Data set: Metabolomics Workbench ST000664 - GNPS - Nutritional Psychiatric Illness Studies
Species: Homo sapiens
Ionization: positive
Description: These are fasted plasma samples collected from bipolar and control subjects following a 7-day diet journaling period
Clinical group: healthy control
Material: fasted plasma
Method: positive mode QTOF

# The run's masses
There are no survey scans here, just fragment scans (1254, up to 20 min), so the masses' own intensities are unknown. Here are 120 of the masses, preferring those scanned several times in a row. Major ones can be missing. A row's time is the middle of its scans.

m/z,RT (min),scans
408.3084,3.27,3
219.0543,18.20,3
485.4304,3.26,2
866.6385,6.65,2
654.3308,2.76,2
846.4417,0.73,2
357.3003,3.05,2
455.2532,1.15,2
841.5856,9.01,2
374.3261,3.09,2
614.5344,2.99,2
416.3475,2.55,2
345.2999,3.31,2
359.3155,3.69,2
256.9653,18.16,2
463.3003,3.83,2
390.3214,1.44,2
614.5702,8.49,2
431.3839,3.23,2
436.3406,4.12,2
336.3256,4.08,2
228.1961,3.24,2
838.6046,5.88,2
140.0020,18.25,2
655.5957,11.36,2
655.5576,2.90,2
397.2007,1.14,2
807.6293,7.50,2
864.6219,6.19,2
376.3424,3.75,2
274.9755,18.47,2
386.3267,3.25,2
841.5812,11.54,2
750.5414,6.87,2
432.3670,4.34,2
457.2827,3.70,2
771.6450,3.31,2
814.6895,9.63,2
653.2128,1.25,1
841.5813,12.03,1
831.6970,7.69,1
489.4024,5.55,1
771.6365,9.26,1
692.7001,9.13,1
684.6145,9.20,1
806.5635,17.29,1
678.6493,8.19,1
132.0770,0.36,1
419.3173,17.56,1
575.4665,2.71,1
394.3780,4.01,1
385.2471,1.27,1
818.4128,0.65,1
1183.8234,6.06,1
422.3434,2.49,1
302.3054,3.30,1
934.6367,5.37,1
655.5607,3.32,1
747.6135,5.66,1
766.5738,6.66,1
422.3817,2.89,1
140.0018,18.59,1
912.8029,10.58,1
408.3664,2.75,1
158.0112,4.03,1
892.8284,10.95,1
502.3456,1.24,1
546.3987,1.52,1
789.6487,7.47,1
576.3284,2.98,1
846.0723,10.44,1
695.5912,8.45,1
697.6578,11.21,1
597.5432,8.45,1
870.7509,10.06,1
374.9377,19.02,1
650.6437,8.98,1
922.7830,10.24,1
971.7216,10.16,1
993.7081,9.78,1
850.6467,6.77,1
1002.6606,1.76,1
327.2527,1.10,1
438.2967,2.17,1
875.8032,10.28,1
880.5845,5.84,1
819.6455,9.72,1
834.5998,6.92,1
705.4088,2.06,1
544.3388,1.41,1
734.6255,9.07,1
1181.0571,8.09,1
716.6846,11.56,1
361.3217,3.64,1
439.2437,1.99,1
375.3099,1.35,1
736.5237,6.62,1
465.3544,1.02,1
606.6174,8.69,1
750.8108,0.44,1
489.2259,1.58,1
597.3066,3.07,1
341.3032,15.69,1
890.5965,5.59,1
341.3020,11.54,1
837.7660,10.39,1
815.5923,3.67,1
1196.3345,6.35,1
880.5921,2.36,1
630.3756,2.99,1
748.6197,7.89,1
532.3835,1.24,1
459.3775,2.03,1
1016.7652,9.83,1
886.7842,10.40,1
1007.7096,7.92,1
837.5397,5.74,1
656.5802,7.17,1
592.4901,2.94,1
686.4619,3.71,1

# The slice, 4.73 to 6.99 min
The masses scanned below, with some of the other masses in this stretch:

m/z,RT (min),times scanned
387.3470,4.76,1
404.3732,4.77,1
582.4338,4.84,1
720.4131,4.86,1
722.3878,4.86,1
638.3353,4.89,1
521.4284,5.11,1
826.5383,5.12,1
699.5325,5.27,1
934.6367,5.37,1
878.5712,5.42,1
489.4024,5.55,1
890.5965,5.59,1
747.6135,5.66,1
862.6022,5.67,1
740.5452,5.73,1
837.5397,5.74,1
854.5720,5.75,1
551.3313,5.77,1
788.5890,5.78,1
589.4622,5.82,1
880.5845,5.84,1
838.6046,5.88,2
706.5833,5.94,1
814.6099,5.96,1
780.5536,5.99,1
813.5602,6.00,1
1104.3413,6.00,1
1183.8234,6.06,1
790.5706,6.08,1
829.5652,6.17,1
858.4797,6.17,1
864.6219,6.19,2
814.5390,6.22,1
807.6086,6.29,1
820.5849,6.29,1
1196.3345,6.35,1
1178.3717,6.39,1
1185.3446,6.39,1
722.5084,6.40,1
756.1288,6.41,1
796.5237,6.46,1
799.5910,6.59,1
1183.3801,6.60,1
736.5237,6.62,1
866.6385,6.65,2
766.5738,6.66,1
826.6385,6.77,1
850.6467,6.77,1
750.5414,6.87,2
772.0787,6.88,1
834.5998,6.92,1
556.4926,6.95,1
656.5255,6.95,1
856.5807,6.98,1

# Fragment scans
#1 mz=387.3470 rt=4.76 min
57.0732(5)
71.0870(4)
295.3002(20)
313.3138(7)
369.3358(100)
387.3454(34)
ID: Likely the lipid MG 20:0 (C23H46O4, [M+H]+).
Annotated peaks:
295.3002 C20H39O+ (C3H8O3 lost)
369.3358 C23H45O3+ (H2O lost)
387.3454 C23H47O4+ precursor

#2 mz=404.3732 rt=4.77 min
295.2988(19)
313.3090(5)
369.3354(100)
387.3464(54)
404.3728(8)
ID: Appears at about the same time as scan 1, and the two masses fit one molecule, C23H46O4, as [M+H]+ there and [M+NH4]+ here. A weak lead: MG 20:0, C23H46O4, [M+NH4]+.
Annotated peaks:
295.2988 C20H39O+
313.3090 C20H41O2+ (C3H9NO2 lost)
369.3354 C23H45O3+ (H2O + NH3 lost)
387.3464 C23H47O4+ (NH3 lost)
404.3728 C23H50NO4+ precursor

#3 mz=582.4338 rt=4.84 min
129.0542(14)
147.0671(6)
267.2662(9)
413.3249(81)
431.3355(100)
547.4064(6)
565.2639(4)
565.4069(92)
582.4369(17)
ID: Tentative composition C33H60NO7+.
Annotated peaks:
129.0542 C6H9O3+
413.3249 C24H45O5+
431.3355 C24H47O6+
565.4069 C33H57O7+ (NH3 lost)
582.4369 C33H60NO7+ precursor

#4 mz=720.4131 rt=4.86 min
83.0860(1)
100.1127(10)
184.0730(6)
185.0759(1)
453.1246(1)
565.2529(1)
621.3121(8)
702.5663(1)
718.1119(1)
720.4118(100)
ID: By mass alone: 100.1127 C6H14N+, 83.0860 C6H11+. No formula scored well. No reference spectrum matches.

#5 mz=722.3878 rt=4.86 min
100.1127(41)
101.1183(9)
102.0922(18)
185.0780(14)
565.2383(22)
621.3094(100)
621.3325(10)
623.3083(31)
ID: By mass alone: 102.0922 C5H12NO+, 100.1127 C6H14N+. No formula scored well. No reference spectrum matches.

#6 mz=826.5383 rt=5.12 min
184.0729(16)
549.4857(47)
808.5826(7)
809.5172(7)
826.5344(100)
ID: The ion is best explained as C41H81NO13P+.
Annotated peaks:
184.0729 C5H15NO4P+
549.4857 C35H65O4+
809.5172 C41H78O13P+ (NH3 lost)

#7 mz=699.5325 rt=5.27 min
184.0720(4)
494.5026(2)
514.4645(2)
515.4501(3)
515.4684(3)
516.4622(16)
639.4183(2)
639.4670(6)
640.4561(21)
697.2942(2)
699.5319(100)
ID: Tentative composition C37H75N2NaO6P+. What was isolated is the M+2 isotope of that ion.

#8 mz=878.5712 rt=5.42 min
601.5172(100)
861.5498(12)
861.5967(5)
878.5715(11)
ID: [M+NH4]+ of PI 36:3, C45H81O13P (rule-based lipid annotation).
Annotated peaks:
601.5172 C39H69O4+
861.5498 C45H82O13P+ (NH3 lost)
878.5715 C45H85NO13P+ precursor

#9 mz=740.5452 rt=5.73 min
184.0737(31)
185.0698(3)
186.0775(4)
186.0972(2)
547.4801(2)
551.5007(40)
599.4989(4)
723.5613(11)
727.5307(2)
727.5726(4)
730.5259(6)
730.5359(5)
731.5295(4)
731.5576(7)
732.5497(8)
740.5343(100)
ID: The ion is best explained as C38H79NO10P+.
Annotated peaks:
184.0737 C5H15NO4P+
551.5007 C35H67O4+

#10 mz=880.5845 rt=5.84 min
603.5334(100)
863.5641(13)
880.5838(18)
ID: Likely formula C45H83O13P ([M+NH4]+, ion C45H87NO13P+).
Annotated peaks:
603.5334 C39H71O4+
863.5641 C45H84O13P+ (NH3 lost)
880.5838 C45H87NO13P+ precursor

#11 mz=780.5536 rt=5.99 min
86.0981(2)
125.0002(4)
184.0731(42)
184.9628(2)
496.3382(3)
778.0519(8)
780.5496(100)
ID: Fragments are those of a phosphatidylcholine. Mass fits PC 36:5, C44H78NO8P, as [M+H]+.
Annotated peaks:
125.0002 C2H6O4P+
184.0731 C5H15NO4P+
496.3382 C24H51NO7P+
780.5496 C44H79NO8P+ precursor

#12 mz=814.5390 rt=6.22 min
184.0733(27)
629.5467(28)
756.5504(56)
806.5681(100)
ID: Tentative composition C47H77NO8P+. A better scan would help confirm this.

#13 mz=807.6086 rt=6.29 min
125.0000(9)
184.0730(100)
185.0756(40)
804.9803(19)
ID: Tentative composition C47H85NO7P+.

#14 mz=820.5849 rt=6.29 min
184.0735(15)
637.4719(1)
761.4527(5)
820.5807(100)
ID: Tentative composition C47H83NO8P+.
Annotated peaks:
184.0735 C5H15NO4P+
820.5807 C47H83NO8P+ precursor

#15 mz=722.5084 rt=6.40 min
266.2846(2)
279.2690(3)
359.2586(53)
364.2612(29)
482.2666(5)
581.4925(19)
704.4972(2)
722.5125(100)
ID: Likely formula C41H72NO7P ([M+H]+, ion C41H73NO7P+).
Annotated peaks:
266.2846 C18H36N+
279.2690 C19H35O+
359.2586 C23H35O3+
364.2612 C18H39NO4P+
482.2666 C25H41NO6P+
581.4925 C39H65O3+
704.4972 C41H71NO6P+ (H2O lost)
722.5125 C41H73NO7P+ precursor

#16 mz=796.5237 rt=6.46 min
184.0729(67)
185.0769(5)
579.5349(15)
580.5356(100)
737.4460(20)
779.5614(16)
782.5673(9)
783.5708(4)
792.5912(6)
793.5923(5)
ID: A weak lead: PC 34:2, C42H80NO8P, [M+K]+. Another ion of the same compound would help confirm this.
Annotated peaks:
579.5349 C37H71O4+

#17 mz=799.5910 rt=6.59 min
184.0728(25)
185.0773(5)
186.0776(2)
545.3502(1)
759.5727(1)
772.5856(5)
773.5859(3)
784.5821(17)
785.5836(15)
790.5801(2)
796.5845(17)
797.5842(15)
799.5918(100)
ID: Tentative composition C44H84N2O8P+. Another ion of the same compound would help confirm this.

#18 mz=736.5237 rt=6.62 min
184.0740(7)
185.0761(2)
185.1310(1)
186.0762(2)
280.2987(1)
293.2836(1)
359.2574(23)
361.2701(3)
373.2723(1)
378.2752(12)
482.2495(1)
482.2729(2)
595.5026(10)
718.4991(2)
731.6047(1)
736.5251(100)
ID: The ion is C42H75NO7P+. Class: Glycerophospholipids.
Annotated peaks:
184.0740 C5H15NO4P+
280.2987 C19H38N+
293.2836 C20H37O+
359.2574 C23H35O3+
373.2723 C24H37O3+
378.2752 C19H41NO4P+
736.5251 C42H75NO7P+ precursor

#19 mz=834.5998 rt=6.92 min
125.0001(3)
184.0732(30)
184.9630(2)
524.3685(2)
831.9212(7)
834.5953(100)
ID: phosphatidylcholine; PC 40:6; C48H84NO8P; [M+H]+.
Annotated peaks:
125.0001 C2H6O4P+
184.0732 C5H15NO4P+
524.3685 C26H55NO7P+
834.5953 C48H85NO8P+ precursor

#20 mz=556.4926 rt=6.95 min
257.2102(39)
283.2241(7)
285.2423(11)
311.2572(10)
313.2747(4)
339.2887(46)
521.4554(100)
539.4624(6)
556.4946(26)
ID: Fragments are those of a diacylglycerol. Mass fits DG 12:0_18:1, C33H62O5, as [M+NH4]+.
Annotated peaks:
257.2102 C15H29O3+
285.2423 C17H33O3+
311.2572 C19H35O3+
313.2747 C19H37O3+
339.2887 C21H39O3+
521.4554 C33H61O4+ (H2O + NH3 lost)
556.4946 C33H66NO5+ precursor

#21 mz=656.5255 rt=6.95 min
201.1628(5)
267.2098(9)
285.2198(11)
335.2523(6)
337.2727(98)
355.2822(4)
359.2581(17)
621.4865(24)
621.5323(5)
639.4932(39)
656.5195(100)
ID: Level 3: DG 18:2_20:5 | C41H66O5 | [M+NH4]+. Chain lengths come from the fragments; sn-positions and double-bond positions are open.
Annotated peaks:
201.1628 C15H21+
267.2098 C20H27+
285.2198 C20H29O+
337.2727 C21H37O3+
355.2822 C21H39O4+
359.2581 C23H35O3+
621.4865 C41H65O4+ (H2O + NH3 lost)
656.5195 C41H70NO5+ precursor

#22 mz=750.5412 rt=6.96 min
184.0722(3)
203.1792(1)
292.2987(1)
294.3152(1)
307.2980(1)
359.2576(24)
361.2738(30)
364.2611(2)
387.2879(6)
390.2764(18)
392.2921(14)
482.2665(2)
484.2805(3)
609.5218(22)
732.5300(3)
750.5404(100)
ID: The ion is C43H77NO7P+.
Annotated peaks:
203.1792 C15H23+
292.2987 C20H38N+
294.3152 C20H40N+
307.2980 C21H39O+
359.2576 C23H35O3+
361.2738 C23H37O3+
364.2611 C18H39NO4P+
387.2879 C25H39O3+
390.2764 C20H41NO4P+
392.2921 C20H43NO4P+
482.2665 C25H41NO6P+
484.2805 C25H43NO6P+
732.5300 C43H75NO6P+ (H2O lost)
750.5404 C43H77NO7P+ precursor

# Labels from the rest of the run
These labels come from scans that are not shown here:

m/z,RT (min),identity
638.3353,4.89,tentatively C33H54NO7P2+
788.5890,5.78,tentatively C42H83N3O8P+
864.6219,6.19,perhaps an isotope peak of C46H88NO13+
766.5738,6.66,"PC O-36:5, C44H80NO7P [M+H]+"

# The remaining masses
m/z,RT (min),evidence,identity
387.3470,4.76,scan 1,"likely MG 20:0, C23H46O4 [M+H]+"
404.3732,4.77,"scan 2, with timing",probably [M+NH4]+ of the molecule that gives 387.3470 (likely MG 20:0)
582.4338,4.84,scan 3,tentatively C33H60NO7+
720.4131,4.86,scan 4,unlabelled
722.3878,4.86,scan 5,unlabelled
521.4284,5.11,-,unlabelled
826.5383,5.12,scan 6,C41H81NO13P+
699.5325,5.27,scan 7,perhaps an isotope peak of C37H75N2NaO6P+
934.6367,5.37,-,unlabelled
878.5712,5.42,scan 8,"PI 36:3, C45H81O13P [M+NH4]+"
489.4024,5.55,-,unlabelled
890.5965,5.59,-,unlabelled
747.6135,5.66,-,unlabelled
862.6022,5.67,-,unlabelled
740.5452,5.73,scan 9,C38H79NO10P+
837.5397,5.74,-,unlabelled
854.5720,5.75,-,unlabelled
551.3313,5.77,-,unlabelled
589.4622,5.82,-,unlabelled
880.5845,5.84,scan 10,probably C45H83O13P [M+NH4]+
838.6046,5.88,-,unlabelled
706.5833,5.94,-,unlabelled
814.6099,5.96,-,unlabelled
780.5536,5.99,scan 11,"PC 36:5, C44H78NO8P [M+H]+"
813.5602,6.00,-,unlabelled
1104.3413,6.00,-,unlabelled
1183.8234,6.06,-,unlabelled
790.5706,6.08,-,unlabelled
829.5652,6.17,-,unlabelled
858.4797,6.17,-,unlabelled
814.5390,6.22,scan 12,tentatively C47H77NO8P+
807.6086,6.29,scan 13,perhaps an isotope peak of C47H85NO7P+
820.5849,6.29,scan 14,tentatively C47H83NO8P+
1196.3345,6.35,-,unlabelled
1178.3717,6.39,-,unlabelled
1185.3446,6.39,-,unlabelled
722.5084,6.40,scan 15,probably C41H72NO7P [M+H]+
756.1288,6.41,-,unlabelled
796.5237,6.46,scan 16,"tentatively PC 34:2, C42H80NO8P [M+K]+"
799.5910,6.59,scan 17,tentatively C44H84N2O8P+
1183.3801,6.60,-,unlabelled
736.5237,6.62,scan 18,C42H75NO7P+
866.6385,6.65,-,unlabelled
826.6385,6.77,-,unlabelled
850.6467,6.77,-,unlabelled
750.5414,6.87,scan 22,C43H77NO7P+
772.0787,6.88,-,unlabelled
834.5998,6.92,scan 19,"PC 40:6, C48H84NO8P [M+H]+"
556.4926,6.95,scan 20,"DG 12:0_18:1, C33H62O5 [M+NH4]+"
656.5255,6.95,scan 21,"DG 18:2_20:5, C41H66O5 [M+NH4]+"
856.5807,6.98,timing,probably [M+Na]+ of the molecule that gives 834.5998 (PC 40:6)

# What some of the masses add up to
- At 4.76 min, 2 masses probably come from one molecule, likely MG 20:0 (C23H46O4): 387.3470 [M+H]+ and 404.3732 [M+NH4]+.
- At 6.92 min, 2 masses probably come from one molecule, PC 40:6 (C48H84NO8P): 834.5998 [M+H]+ and 856.5807 [M+Na]+.